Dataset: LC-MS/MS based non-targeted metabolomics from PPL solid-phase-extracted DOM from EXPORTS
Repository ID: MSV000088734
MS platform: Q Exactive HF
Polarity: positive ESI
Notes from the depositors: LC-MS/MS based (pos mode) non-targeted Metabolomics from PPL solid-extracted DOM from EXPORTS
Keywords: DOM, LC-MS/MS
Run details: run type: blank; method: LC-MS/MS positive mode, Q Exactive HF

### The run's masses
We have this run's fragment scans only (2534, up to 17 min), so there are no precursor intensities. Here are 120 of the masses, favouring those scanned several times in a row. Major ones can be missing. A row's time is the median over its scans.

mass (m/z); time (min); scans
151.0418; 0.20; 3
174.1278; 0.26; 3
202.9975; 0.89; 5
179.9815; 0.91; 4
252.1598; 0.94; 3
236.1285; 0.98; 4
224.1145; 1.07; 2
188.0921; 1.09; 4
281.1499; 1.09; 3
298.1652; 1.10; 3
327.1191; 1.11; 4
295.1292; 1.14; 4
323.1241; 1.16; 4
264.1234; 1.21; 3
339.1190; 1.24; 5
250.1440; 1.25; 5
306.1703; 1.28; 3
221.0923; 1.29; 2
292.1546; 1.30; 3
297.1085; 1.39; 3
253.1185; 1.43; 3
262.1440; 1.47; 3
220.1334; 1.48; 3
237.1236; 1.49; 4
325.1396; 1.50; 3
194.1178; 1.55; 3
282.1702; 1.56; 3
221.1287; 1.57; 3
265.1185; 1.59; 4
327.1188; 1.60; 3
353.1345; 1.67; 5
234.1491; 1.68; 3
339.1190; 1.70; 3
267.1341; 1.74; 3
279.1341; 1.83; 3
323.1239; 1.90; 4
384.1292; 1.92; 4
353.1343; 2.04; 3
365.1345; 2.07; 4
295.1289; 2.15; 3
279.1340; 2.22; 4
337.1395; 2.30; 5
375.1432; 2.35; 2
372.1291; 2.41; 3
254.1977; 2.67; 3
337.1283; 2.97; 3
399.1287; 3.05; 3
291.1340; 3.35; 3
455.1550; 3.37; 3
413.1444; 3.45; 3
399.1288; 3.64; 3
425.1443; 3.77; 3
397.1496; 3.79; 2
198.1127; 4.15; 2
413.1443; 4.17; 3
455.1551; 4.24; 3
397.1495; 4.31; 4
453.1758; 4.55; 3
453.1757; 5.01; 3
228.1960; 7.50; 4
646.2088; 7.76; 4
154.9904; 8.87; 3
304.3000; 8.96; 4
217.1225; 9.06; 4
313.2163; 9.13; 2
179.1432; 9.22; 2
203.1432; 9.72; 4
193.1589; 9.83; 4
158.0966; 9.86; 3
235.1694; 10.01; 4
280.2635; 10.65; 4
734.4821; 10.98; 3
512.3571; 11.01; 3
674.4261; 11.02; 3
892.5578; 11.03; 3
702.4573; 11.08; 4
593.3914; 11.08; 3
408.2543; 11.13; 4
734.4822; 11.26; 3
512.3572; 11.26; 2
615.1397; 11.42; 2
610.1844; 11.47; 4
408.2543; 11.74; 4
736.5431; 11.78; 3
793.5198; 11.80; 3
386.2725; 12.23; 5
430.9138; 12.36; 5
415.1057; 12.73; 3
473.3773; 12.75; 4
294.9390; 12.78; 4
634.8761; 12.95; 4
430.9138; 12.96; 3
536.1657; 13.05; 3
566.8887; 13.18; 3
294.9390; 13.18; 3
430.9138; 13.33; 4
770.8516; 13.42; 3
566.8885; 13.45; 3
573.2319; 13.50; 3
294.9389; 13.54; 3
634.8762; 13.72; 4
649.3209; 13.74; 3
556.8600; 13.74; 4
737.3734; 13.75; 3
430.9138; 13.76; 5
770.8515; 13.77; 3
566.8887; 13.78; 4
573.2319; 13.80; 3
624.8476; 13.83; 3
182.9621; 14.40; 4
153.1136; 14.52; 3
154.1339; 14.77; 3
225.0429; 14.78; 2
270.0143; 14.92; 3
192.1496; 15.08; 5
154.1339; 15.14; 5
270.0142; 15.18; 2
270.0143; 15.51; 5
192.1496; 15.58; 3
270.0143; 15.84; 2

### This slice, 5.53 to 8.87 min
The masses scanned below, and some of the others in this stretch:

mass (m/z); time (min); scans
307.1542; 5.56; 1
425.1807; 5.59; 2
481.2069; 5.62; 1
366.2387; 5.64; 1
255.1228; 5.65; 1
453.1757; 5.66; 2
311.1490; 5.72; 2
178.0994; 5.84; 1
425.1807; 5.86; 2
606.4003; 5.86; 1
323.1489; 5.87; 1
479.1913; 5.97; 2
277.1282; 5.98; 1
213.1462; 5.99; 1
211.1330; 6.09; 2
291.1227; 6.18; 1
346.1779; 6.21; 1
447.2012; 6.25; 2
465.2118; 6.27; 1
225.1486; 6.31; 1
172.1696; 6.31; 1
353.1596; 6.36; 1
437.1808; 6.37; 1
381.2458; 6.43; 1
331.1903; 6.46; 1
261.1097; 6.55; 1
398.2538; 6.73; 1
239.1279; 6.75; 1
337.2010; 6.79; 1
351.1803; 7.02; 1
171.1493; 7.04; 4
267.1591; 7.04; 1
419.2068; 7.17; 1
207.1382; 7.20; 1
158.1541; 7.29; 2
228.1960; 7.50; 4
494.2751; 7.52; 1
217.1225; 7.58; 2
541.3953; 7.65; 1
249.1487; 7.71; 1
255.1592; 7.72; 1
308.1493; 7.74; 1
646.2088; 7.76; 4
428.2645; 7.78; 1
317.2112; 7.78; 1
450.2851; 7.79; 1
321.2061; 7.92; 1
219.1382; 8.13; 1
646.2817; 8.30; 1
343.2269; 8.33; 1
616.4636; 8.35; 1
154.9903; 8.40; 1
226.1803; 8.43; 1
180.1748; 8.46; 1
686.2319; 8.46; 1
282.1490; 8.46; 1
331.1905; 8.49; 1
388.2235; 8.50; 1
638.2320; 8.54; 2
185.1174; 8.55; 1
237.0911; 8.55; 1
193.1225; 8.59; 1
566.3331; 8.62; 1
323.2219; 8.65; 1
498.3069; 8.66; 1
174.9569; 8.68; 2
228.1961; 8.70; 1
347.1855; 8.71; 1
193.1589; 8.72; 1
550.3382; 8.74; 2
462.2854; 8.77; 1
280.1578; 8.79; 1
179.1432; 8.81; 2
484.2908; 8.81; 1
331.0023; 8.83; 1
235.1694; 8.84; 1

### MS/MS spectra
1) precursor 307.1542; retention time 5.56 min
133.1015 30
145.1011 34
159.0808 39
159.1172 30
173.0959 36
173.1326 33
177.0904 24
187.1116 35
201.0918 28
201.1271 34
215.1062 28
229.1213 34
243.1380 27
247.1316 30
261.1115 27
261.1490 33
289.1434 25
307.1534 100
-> Ion formula C17H23O5+; adduct and structure open.
Assigned peaks: 133.1015 C10H13+ (C7H10O5 lost) | 145.1011 C11H13+ (C6H10O5 lost) | 159.0808 C11H11O+ (C6H12O4 lost) | 159.1172 C12H15+ (C5H8O5 lost) | 173.0959 C12H13O+ (C5H10O4 lost) | 173.1326 C13H17+ (C4H6O5 lost) | 187.1116 C13H15O+ (C4H8O4 lost) | 201.0918 C13H13O2+ (C4H10O3 lost) | 201.1271 C14H17O+ (C3H6O4 lost) | 243.1380 C16H19O2+ (CH2O2 + H2O lost) | 261.1490 C16H21O3+ (CH2O2 lost) | 307.1534 C17H23O5+ (precursor)

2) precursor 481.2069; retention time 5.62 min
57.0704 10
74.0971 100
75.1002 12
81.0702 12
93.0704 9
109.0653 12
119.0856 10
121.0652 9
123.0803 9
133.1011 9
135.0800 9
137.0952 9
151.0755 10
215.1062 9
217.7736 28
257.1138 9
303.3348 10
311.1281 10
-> Fragments with one fitting formula: 121.0652 C8H9O+, 119.0856 C9H11+, 109.0653 C7H9O+, 93.0704 C7H9+, 81.0702 C6H9+, 74.0971 C4H12N+, 57.0704 C4H9+.

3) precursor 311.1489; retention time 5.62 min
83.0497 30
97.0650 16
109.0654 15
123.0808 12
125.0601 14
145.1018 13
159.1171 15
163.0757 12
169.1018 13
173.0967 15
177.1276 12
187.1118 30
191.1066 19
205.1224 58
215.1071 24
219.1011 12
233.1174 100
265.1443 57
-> Ion C16H23O6+, likely [M+H]+ of C16H22O6; structure open.
Assigned peaks: 83.0497 C5H7O+ | 97.0650 C6H9O+ | 109.0654 C7H9O+ | 123.0808 C8H11O+ (C8H12O5 lost) | 125.0601 C7H9O2+ (C9H14O4 lost) | 145.1018 C11H13+ (C5H10O6 lost) | 159.1171 C12H15+ (C4H8O6 lost) | 163.0757 C10H11O2+ (C6H12O4 lost) | 169.1018 C13H13+ | 173.0967 C12H13O+ (C4H10O5 lost) | 177.1276 C12H17O+ (C4H6O5 lost) | 187.1118 C13H15O+ (C3H8O5 lost) | 191.1066 C12H15O2+ (C4H8O4 lost) | 205.1224 C13H17O2+ (C3H6O4 lost) | 215.1071 C14H15O2+ | 233.1174 C14H17O3+ (C2H6O3 lost) | 265.1443 C15H21O4+ (CH2O2 lost)

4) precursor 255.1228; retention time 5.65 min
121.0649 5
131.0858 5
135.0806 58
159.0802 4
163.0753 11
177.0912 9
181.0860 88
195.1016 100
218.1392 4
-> Ion C13H19O5+, likely [M+H]+ of C13H18O5; structure open.
Assigned peaks: 121.0649 C8H9O+ (C5H10O4 lost) | 131.0858 C10H11+ (C3H8O5 lost) | 135.0806 C9H11O+ (C4H8O4 lost) | 159.0802 C11H11O+ | 163.0753 C10H11O2+ (C3H8O3 lost) | 177.0912 C11H13O2+ (C2H6O3 lost) | 181.0860 C10H13O3+ (C3H6O2 lost) | 195.1016 C11H15O3+ (C2H4O2 lost)

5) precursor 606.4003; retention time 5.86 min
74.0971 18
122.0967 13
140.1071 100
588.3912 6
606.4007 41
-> Formula only (level 4): C34H55NO8, [M+H]+.
Assigned peaks: 74.0971 C4H12N+ | 122.0967 C8H12N+ | 140.1071 C8H14NO+ | 588.3912 C34H54NO7+ (H2O lost) | 606.4007 C34H56NO8+ (precursor)

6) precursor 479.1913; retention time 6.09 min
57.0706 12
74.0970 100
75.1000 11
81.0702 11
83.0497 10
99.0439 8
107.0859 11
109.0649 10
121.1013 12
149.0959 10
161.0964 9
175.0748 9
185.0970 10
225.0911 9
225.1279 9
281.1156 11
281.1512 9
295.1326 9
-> Fragments with one fitting formula: 121.1013 C9H13+, 109.0649 C7H9O+, 107.0859 C8H11+, 99.0439 C5H7O2+, 83.0497 C5H7O+, 81.0702 C6H9+, 74.0970 C4H12N+.

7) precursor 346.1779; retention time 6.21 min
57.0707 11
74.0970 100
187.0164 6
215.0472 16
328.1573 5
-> Best ion formula, uncertain: C18H29KNO3+.
Assigned peaks: 57.0707 C4H9+ | 74.0970 C4H12N+ | 187.0164 C9H8KO2+ (C9H21NO lost) | 215.0472 C11H12KO2+ (C7H17NO lost)

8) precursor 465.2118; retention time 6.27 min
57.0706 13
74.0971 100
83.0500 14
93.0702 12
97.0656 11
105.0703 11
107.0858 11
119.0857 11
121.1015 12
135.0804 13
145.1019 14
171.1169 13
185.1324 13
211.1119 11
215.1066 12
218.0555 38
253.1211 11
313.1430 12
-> Best ion formula, uncertain: C24H33O9+.
Assigned peaks: 57.0706 C4H9+ | 83.0500 C5H7O+ | 93.0702 C7H9+ | 97.0656 C6H9O+ | 105.0703 C8H9+ | 107.0858 C8H11+ | 119.0857 C9H11+ | 121.1015 C9H13+ | 135.0804 C9H11O+ | 145.1019 C11H13+ | 171.1169 C13H15+ | 185.1324 C14H17+ | 211.1119 C15H15O+ | 215.1066 C14H15O2+
Chance of each structure for C24H32O9 [M+H]+: 18% Renillafoulin A, CC(=O)OC1CCC(C)=CC2OC(=O)C(C)C2(O)C(OC(C)=O)C2C(C)(O)C(=O)C=CC12C | 9% CC(=O)OC1CCC(C)=CC2OC(=O)C3(C)OC23C(O)C2C3(C)OC3CC(OC(C)=O)C12C | 73% none of these

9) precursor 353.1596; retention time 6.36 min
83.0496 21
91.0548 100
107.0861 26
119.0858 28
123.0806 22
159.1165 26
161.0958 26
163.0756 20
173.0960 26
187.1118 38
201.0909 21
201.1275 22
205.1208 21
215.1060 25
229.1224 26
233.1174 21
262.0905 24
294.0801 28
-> Best ion formula, uncertain: C18H25O7+.
Assigned peaks: 83.0496 C5H7O+ | 91.0548 C7H7+ | 107.0861 C8H11+ | 119.0858 C9H11+ | 123.0806 C8H11O+ | 159.1165 C12H15+ (C6H10O7 lost) | 161.0958 C11H13O+ (C7H12O6 lost) | 163.0756 C10H11O2+ (C8H14O5 lost) | 173.0960 C12H13O+ (C6H12O6 lost) | 187.1118 C13H15O+ (C5H10O6 lost) | 201.0909 C13H13O2+ (C5H12O5 lost) | 201.1275 C14H17O+ (C4H8O6 lost) | 229.1224 C15H17O2+ (C3H8O5 lost) | 233.1174 C14H17O3+ (C4H8O4 lost)

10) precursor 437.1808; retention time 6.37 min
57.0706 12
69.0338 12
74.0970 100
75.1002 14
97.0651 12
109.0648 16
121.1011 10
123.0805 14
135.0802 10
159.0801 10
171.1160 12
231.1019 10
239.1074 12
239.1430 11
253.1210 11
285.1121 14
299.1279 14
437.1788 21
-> Best ion formula, uncertain: C22H29O9+.

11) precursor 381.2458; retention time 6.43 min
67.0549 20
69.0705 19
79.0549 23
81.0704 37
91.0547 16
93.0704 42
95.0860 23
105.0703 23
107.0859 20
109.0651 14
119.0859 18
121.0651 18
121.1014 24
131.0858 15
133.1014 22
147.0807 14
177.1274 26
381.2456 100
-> Fragments with one fitting formula: 147.0807 C10H11O+, 133.1014 C10H13+, 131.0858 C10H11+, 121.1014 C9H13+, 121.0651 C8H9O+, 119.0859 C9H11+, 109.0651 C7H9O+, 107.0859 C8H11+, 105.0703 C8H9+, 95.0860 C7H11+, 93.0704 C7H9+, 91.0547 C7H7+, 81.0704 C6H9+, 79.0549 C6H7+, 69.0705 C5H9+, 67.0549 C5H7+.

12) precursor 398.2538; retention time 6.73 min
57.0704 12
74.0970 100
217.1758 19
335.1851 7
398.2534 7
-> Best ion formula, uncertain: C21H36NO6+. A better scan would help confirm this.
Assigned peaks: 57.0704 C4H9+ | 74.0970 C4H12N+ | 398.2534 C21H36NO6+ (precursor)

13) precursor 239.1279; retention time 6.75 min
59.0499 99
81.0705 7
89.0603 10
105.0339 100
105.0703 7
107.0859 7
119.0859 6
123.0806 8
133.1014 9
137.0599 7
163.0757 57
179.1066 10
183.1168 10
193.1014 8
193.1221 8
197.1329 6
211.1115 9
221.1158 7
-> Ion C13H19O4+, likely [M+H]+ of C13H18O4; structure open.
Assigned peaks: 59.0499 C3H7O+ (C10H12O3 lost) | 81.0705 C6H9+ (C7H10O4 lost) | 89.0603 C4H9O2+ (C9H10O2 lost) | 105.0339 C7H5O+ (C6H14O3 lost) | 105.0703 C8H9+ (C5H10O4 lost) | 107.0859 C8H11+ (C5H8O4 lost) | 119.0859 C9H11+ (C4H8O4 lost) | 123.0806 C8H11O+ (C5H8O3 lost) | 133.1014 C10H13+ (C3H6O4 lost) | 137.0599 C8H9O2+ (C5H10O2 lost) | 163.0757 C10H11O2+ (C3H8O2 lost) | 179.1066 C11H15O2+ (C2H4O2 lost) | 193.1221 C12H17O2+ (CH2O2 lost)
Chance of each structure for C13H18O4 [M+H]+: 14% 2-[2-(2-methoxyethoxy)ethoxy]-1-phenylethanone, COCCOCCOCC(=O)c1ccccc1 | 9% 1-(2-hydroxypropoxy)propan-2-yl benzoate, CC(O)COCC(C)OC(=O)c1ccccc1 | 77% none of these

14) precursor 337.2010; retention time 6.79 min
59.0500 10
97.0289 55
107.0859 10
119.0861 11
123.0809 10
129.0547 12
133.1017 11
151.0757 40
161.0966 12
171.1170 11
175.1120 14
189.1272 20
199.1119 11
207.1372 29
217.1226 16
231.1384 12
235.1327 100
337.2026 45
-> Ion formula C19H29O5+; adduct and structure open.
Assigned peaks: 59.0500 C3H7O+ | 97.0289 C5H5O2+ | 107.0859 C8H11+ | 119.0861 C9H11+ | 123.0809 C8H11O+ | 129.0547 C6H9O3+ | 133.1017 C10H13+ | 151.0757 C9H11O2+ (C10H18O3 lost) | 161.0966 C11H13O+ (C8H16O4 lost) | 171.1170 C13H15+ (C6H14O5 lost) | 175.1120 C12H15O+ (C7H14O4 lost) | 189.1272 C13H17O+ (C6H12O4 lost) | 217.1226 C14H17O2+ (C5H12O3 lost) | 231.1384 C15H19O2+ (C4H10O3 lost) | 235.1327 C14H19O3+ (C5H10O2 lost) | 337.2026 C19H29O5+ (precursor)

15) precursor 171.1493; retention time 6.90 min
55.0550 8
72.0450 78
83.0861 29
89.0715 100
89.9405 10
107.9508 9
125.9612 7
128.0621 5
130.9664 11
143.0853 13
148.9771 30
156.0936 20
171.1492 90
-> Tentatively 3-Cyclohexyl-1,1-dimethylurea, CN(C)C(=O)NC1CCCCC1 (C9H18N2O, [M+H]+).
Assigned peaks: 55.0550 C4H7+ (C5H12N2O lost) | 72.0450 C3H6NO+ (C6H13N lost) | 83.0861 C6H11+ (C3H8N2O lost) | 89.0715 C3H9N2O+ (C6H10 lost) | 171.1492 C9H19N2O+ (precursor)
Chance of each structure for C9H18N2O [M+H]+: 55% 3-Cyclohexyl-1,1-dimethylurea, CN(C)C(=O)NC1CCCCC1 | 45% none of these

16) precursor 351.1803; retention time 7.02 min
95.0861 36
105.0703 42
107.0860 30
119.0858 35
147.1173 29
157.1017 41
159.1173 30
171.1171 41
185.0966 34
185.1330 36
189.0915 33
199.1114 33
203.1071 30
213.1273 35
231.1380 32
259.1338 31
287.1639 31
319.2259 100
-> Ion C19H27O6+, likely [M+H]+ of C19H26O6; structure open.
Assigned peaks: 95.0861 C7H11+ | 105.0703 C8H9+ | 107.0860 C8H11+ | 119.0858 C9H11+ | 147.1173 C11H15+ | 157.1017 C12H13+ (C7H14O6 lost) | 159.1173 C12H15+ (C7H12O6 lost) | 171.1171 C13H15+ (C6H12O6 lost) | 185.0966 C13H13O+ (C6H14O5 lost) | 185.1330 C14H17+ (C5H10O6 lost) | 189.0915 C12H13O2+ (C7H14O4 lost) | 203.1071 C13H15O2+ (C6H12O4 lost) | 213.1273 C15H17O+ (C4H10O5 lost) | 231.1380 C15H19O2+ (C4H8O4 lost) | 259.1338 C16H19O3+ (C3H8O3 lost)

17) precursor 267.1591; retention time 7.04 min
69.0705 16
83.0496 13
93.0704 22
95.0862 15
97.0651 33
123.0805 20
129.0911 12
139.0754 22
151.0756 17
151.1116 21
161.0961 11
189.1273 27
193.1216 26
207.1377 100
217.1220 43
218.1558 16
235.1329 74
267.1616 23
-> Ion formula C15H23O4+; adduct and structure open.
Assigned peaks: 69.0705 C5H9+ (C10H14O4 lost) | 83.0496 C5H7O+ (C10H16O3 lost) | 93.0704 C7H9+ (C8H14O4 lost) | 95.0862 C7H11+ (C8H12O4 lost) | 97.0651 C6H9O+ (C9H14O3 lost) | 123.0805 C8H11O+ (C7H12O3 lost) | 129.0911 C7H13O2+ (C8H10O2 lost) | 139.0754 C8H11O2+ (C7H12O2 lost) | 151.0756 C9H11O2+ (C6H12O2 lost) | 151.1116 C10H15O+ (C5H8O3 lost) | 161.0961 C11H13O+ (C4H10O3 lost) | 189.1273 C13H17O+ (C2H6O3 lost) | 207.1377 C13H19O2+ (C2H4O2 lost) | 235.1329 C14H19O3+ (CH4O lost) | 267.1616 C15H23O4+ (precursor)

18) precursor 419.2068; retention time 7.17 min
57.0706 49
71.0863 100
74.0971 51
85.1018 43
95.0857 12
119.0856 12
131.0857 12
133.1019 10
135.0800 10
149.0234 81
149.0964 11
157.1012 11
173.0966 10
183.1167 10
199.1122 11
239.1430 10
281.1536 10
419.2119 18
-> Ion formula C23H31O7+; adduct and structure open.
Assigned peaks: 57.0706 C4H9+ | 71.0863 C5H11+ | 85.1018 C6H13+ | 95.0857 C7H11+ | 119.0856 C9H11+ | 131.0857 C10H11+ | 133.1019 C10H13+ | 135.0800 C9H11O+ | 149.0234 C8H5O3+ | 149.0964 C10H13O+ | 157.1012 C12H13+ | 173.0966 C12H13O+ | 183.1167 C14H15+ | 199.1122 C14H15O+ | 239.1430 C17H19O+ (C6H12O6 lost) | 419.2119 C23H31O7+ (precursor)

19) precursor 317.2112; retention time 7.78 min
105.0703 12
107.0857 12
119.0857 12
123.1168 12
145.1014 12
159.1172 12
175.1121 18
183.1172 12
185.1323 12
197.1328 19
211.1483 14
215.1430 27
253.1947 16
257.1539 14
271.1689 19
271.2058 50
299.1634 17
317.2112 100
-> Ion formula C20H29O3+; adduct and structure open. Likely class: Prenol lipids.
Assigned peaks: 105.0703 C8H9+ | 107.0857 C8H11+ | 119.0857 C9H11+ (C11H18O3 lost) | 123.1168 C9H15+ (C11H14O3 lost) | 145.1014 C11H13+ (C9H16O3 lost) | 159.1172 C12H15+ (C8H14O3 lost) | 175.1121 C12H15O+ (C8H14O2 lost) | 183.1172 C14H15+ (C6H14O3 lost) | 185.1323 C14H17+ (C6H12O3 lost) | 197.1328 C15H17+ (C5H12O3 lost) | 211.1483 C16H19+ (C4H10O3 lost) | 215.1430 C15H19O+ (C5H10O2 lost) | 257.1539 C17H21O2+ (C3H8O lost) | 271.2058 C19H27O+ (CH2O2 lost) | 317.2112 C20H29O3+ (precursor)

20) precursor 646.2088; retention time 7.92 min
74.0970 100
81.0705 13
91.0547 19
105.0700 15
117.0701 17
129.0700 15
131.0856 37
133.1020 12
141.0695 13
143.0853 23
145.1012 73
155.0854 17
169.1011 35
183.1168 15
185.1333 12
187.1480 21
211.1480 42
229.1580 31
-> Ion C28H30F2N7O9+; neutral C28H29F2N7O9, RDBE 17; structure open.
Assigned peaks: 74.0970 C4H12N+ | 81.0705 C6H9+ | 105.0700 C8H9+ | 117.0701 C9H9+ | 129.0700 C10H9+ | 131.0856 C10H11+ | 145.1012 C11H13+ | 187.1480 C14H19+ | 229.1580 C9H18FN6+

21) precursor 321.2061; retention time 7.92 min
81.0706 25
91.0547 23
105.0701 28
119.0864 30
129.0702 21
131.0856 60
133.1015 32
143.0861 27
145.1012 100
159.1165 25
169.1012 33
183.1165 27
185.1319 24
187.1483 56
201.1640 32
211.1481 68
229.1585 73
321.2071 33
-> Ion C19H29O4+, likely [M+H]+ of C19H28O4; structure open.
Assigned peaks: 81.0706 C6H9+ | 91.0547 C7H7+ | 105.0701 C8H9+ | 119.0864 C9H11+ | 129.0702 C10H9+ (C9H20O4 lost) | 131.0856 C10H11+ (C9H18O4 lost) | 133.1015 C10H13+ (C9H16O4 lost) | 143.0861 C11H11+ (C8H18O4 lost) | 145.1012 C11H13+ (C8H16O4 lost) | 159.1165 C12H15+ (C7H14O4 lost) | 169.1012 C13H13+ | 187.1483 C14H19+ (C5H10O4 lost) | 201.1640 C15H21+ (C4H8O4 lost) | 211.1481 C16H19+ | 321.2071 C19H29O4+ (precursor)

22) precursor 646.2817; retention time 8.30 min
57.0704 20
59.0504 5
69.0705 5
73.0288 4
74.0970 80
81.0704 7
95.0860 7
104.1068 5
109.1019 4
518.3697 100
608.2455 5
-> Fragments with one fitting formula: 95.0860 C7H11+, 81.0704 C6H9+, 74.0970 C4H12N+, 57.0704 C4H9+.

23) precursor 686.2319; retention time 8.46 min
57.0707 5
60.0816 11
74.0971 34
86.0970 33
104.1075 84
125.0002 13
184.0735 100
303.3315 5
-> Fragments with one fitting formula: 104.1075 C5H14NO+, 86.0970 C5H12N+, 74.0971 C4H12N+.

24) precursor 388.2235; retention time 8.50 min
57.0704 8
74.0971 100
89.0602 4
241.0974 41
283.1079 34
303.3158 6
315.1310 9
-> Formula candidates: C21H30N3O4+, score 0.67. Top candidate: [M+H]+ of C21H29N3O4. If C21H30N3O4+: assigned ions: 241.0974 C14H13N2O2+, 74.0971 C4H12N+, 57.0704 C4H9+.

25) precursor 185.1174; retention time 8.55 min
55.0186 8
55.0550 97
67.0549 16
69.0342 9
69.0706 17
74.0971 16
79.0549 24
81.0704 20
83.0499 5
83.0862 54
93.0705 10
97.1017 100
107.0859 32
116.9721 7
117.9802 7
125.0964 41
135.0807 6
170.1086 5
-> Ion formula C10H17O3+; adduct and structure open.
Assigned peaks: 55.0186 C3H3O+ (C7H14O2 lost) | 55.0550 C4H7+ (C6H10O3 lost) | 67.0549 C5H7+ (C5H10O3 lost) | 69.0342 C4H5O+ (C6H12O2 lost) | 69.0706 C5H9+ (C5H8O3 lost) | 79.0549 C6H7+ (C4H10O3 lost) | 81.0704 C6H9+ (C4H8O3 lost) | 83.0499 C5H7O+ (C5H10O2 lost) | 83.0862 C6H11+ (C4H6O3 lost) | 93.0705 C7H9+ (C3H8O3 lost) | 97.1017 C7H13+ (C3H4O3 lost) | 107.0859 C8H11+ (C2H6O3 lost) | 125.0964 C8H13O+ (C2H4O2 lost) | 135.0807 C9H11O+
Chance of each structure for C10H18O4 [M+H-H2O]+: 22% COC(=O)CCCCCCCC(=O)O | 4% Sebacic acid, O=C(O)CCCCCCCCC(=O)O | 74% none of these

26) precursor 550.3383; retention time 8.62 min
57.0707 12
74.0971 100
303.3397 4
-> Fragments with one fitting formula: 74.0971 C4H12N+. Formula candidates: C30H48NO8+, score 0.15.

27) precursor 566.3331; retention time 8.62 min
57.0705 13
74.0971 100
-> Formula candidates: C30H48NO9+, score 0.58. If C30H48NO9+: fragment formulas: 74.0971 C4H12N+, 57.0705 C4H9+.

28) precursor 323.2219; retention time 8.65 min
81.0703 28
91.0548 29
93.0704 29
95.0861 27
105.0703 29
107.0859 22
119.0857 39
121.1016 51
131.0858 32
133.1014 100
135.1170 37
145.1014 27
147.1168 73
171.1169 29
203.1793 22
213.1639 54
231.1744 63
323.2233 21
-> Ion formula C19H31O4+; adduct and structure open.
Assigned peaks: 81.0703 C6H9+ | 91.0548 C7H7+ | 93.0704 C7H9+ | 95.0861 C7H11+ | 105.0703 C8H9+ | 107.0859 C8H11+ | 119.0857 C9H11+ | 121.1016 C9H13+ | 131.0858 C10H11+ (C9H20O4 lost) | 133.1014 C10H13+ (C9H18O4 lost) | 135.1170 C10H15+ (C9H16O4 lost) | 145.1014 C11H13+ (C8H18O4 lost) | 147.1168 C11H15+ (C8H16O4 lost) | 171.1169 C13H15+ | 203.1793 C15H23+ (C4H8O4 lost) | 213.1639 C16H21+ | 231.1744 C16H23O+ (C3H8O3 lost) | 323.2233 C19H31O4+ (precursor)

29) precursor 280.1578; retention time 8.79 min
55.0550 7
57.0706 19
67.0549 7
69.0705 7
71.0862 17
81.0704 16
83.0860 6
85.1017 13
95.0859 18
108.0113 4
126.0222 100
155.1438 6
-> Ion C12H26NO4S+, likely [M+H]+ of C12H25NO4S; structure open. Likely class: Fatty Acyls.
Assigned peaks: 55.0550 C4H7+ | 57.0706 C4H9+ | 67.0549 C5H7+ | 69.0705 C5H9+ | 71.0862 C5H11+ | 81.0704 C6H9+ | 83.0860 C6H11+ (C6H15NO4S lost) | 85.1017 C6H13+ (C6H13NO4S lost) | 95.0859 C7H11+ | 108.0113 C2H6NO2S+ (C10H20O2 lost) | 126.0222 C2H8NO3S+ (C10H18O lost) | 155.1438 C10H19O+ (C2H7NO3S lost)

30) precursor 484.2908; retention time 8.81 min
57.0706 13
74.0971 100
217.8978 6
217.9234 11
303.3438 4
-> Fragments with one fitting formula: 74.0971 C4H12N+. Formula candidates: C25H42NO8+, score 0.12.

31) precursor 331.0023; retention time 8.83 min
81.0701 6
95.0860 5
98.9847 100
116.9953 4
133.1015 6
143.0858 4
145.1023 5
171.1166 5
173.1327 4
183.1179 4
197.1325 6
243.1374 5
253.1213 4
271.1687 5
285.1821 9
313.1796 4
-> Fragments with one fitting formula: 95.0860 C7H11+, 81.0701 C6H9+.

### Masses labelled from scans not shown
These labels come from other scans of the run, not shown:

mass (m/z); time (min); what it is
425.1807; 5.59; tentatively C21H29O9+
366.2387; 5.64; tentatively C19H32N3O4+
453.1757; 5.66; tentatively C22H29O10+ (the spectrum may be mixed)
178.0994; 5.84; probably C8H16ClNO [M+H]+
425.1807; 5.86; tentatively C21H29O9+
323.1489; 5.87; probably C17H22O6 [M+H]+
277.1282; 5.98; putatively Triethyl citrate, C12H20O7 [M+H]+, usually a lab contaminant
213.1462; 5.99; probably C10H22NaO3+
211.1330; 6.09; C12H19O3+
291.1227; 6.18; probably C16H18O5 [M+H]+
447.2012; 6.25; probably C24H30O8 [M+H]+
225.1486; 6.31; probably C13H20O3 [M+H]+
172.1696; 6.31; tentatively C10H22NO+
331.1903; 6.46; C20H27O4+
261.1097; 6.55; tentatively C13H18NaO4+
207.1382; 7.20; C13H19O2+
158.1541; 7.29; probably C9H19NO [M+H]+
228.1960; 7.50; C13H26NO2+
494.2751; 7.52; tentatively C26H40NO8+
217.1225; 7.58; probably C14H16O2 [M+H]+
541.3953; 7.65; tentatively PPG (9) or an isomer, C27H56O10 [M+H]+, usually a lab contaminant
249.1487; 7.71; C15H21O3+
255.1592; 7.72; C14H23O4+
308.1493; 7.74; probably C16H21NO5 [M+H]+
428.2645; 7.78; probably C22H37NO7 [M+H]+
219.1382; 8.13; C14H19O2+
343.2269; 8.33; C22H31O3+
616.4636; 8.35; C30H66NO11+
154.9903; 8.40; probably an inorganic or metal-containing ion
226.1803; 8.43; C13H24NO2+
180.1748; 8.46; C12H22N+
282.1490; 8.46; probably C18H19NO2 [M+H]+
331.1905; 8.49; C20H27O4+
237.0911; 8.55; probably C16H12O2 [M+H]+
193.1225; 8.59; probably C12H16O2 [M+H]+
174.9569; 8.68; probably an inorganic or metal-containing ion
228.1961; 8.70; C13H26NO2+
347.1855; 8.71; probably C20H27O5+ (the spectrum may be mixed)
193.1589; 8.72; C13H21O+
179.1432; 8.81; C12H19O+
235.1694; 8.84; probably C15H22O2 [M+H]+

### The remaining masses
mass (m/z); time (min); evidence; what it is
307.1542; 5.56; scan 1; C17H23O5+
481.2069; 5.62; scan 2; unknown
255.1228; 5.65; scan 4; probably C13H18O5 [M+H]+
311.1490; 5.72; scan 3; probably C16H22O6 [M+H]+
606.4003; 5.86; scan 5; probably C34H55NO8 [M+H]+
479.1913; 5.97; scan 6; unknown
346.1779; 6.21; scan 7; tentatively C18H29KNO3+
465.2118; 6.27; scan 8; tentatively C24H33O9+
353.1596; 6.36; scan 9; tentatively C18H25O7+
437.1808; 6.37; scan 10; tentatively C22H29O9+
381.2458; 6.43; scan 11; unknown
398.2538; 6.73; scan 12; tentatively C21H36NO6+
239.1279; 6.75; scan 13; probably C13H18O4 [M+H]+
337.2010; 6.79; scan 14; C19H29O5+
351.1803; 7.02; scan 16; probably C19H26O6 [M+H]+
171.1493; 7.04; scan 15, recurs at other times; tentatively 3-Cyclohexyl-1,1-dimethylurea, C9H18N2O [M+H]+ (perhaps background, or a peak's tail)
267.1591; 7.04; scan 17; C15H23O4+
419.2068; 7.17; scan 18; C23H31O7+
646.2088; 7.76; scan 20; C28H30F2N7O9+
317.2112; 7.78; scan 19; C20H29O3+
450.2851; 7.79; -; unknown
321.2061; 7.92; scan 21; probably C19H28O4 [M+H]+
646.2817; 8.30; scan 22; unknown
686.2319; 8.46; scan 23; unknown
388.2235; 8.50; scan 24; unknown
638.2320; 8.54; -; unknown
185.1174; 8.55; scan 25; C10H17O3+
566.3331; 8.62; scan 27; unknown
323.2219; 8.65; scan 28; C19H31O4+
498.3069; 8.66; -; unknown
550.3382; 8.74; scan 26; unknown
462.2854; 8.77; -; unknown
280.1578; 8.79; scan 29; probably C12H25NO4S [M+H]+
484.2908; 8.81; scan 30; unknown
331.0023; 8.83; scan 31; unknown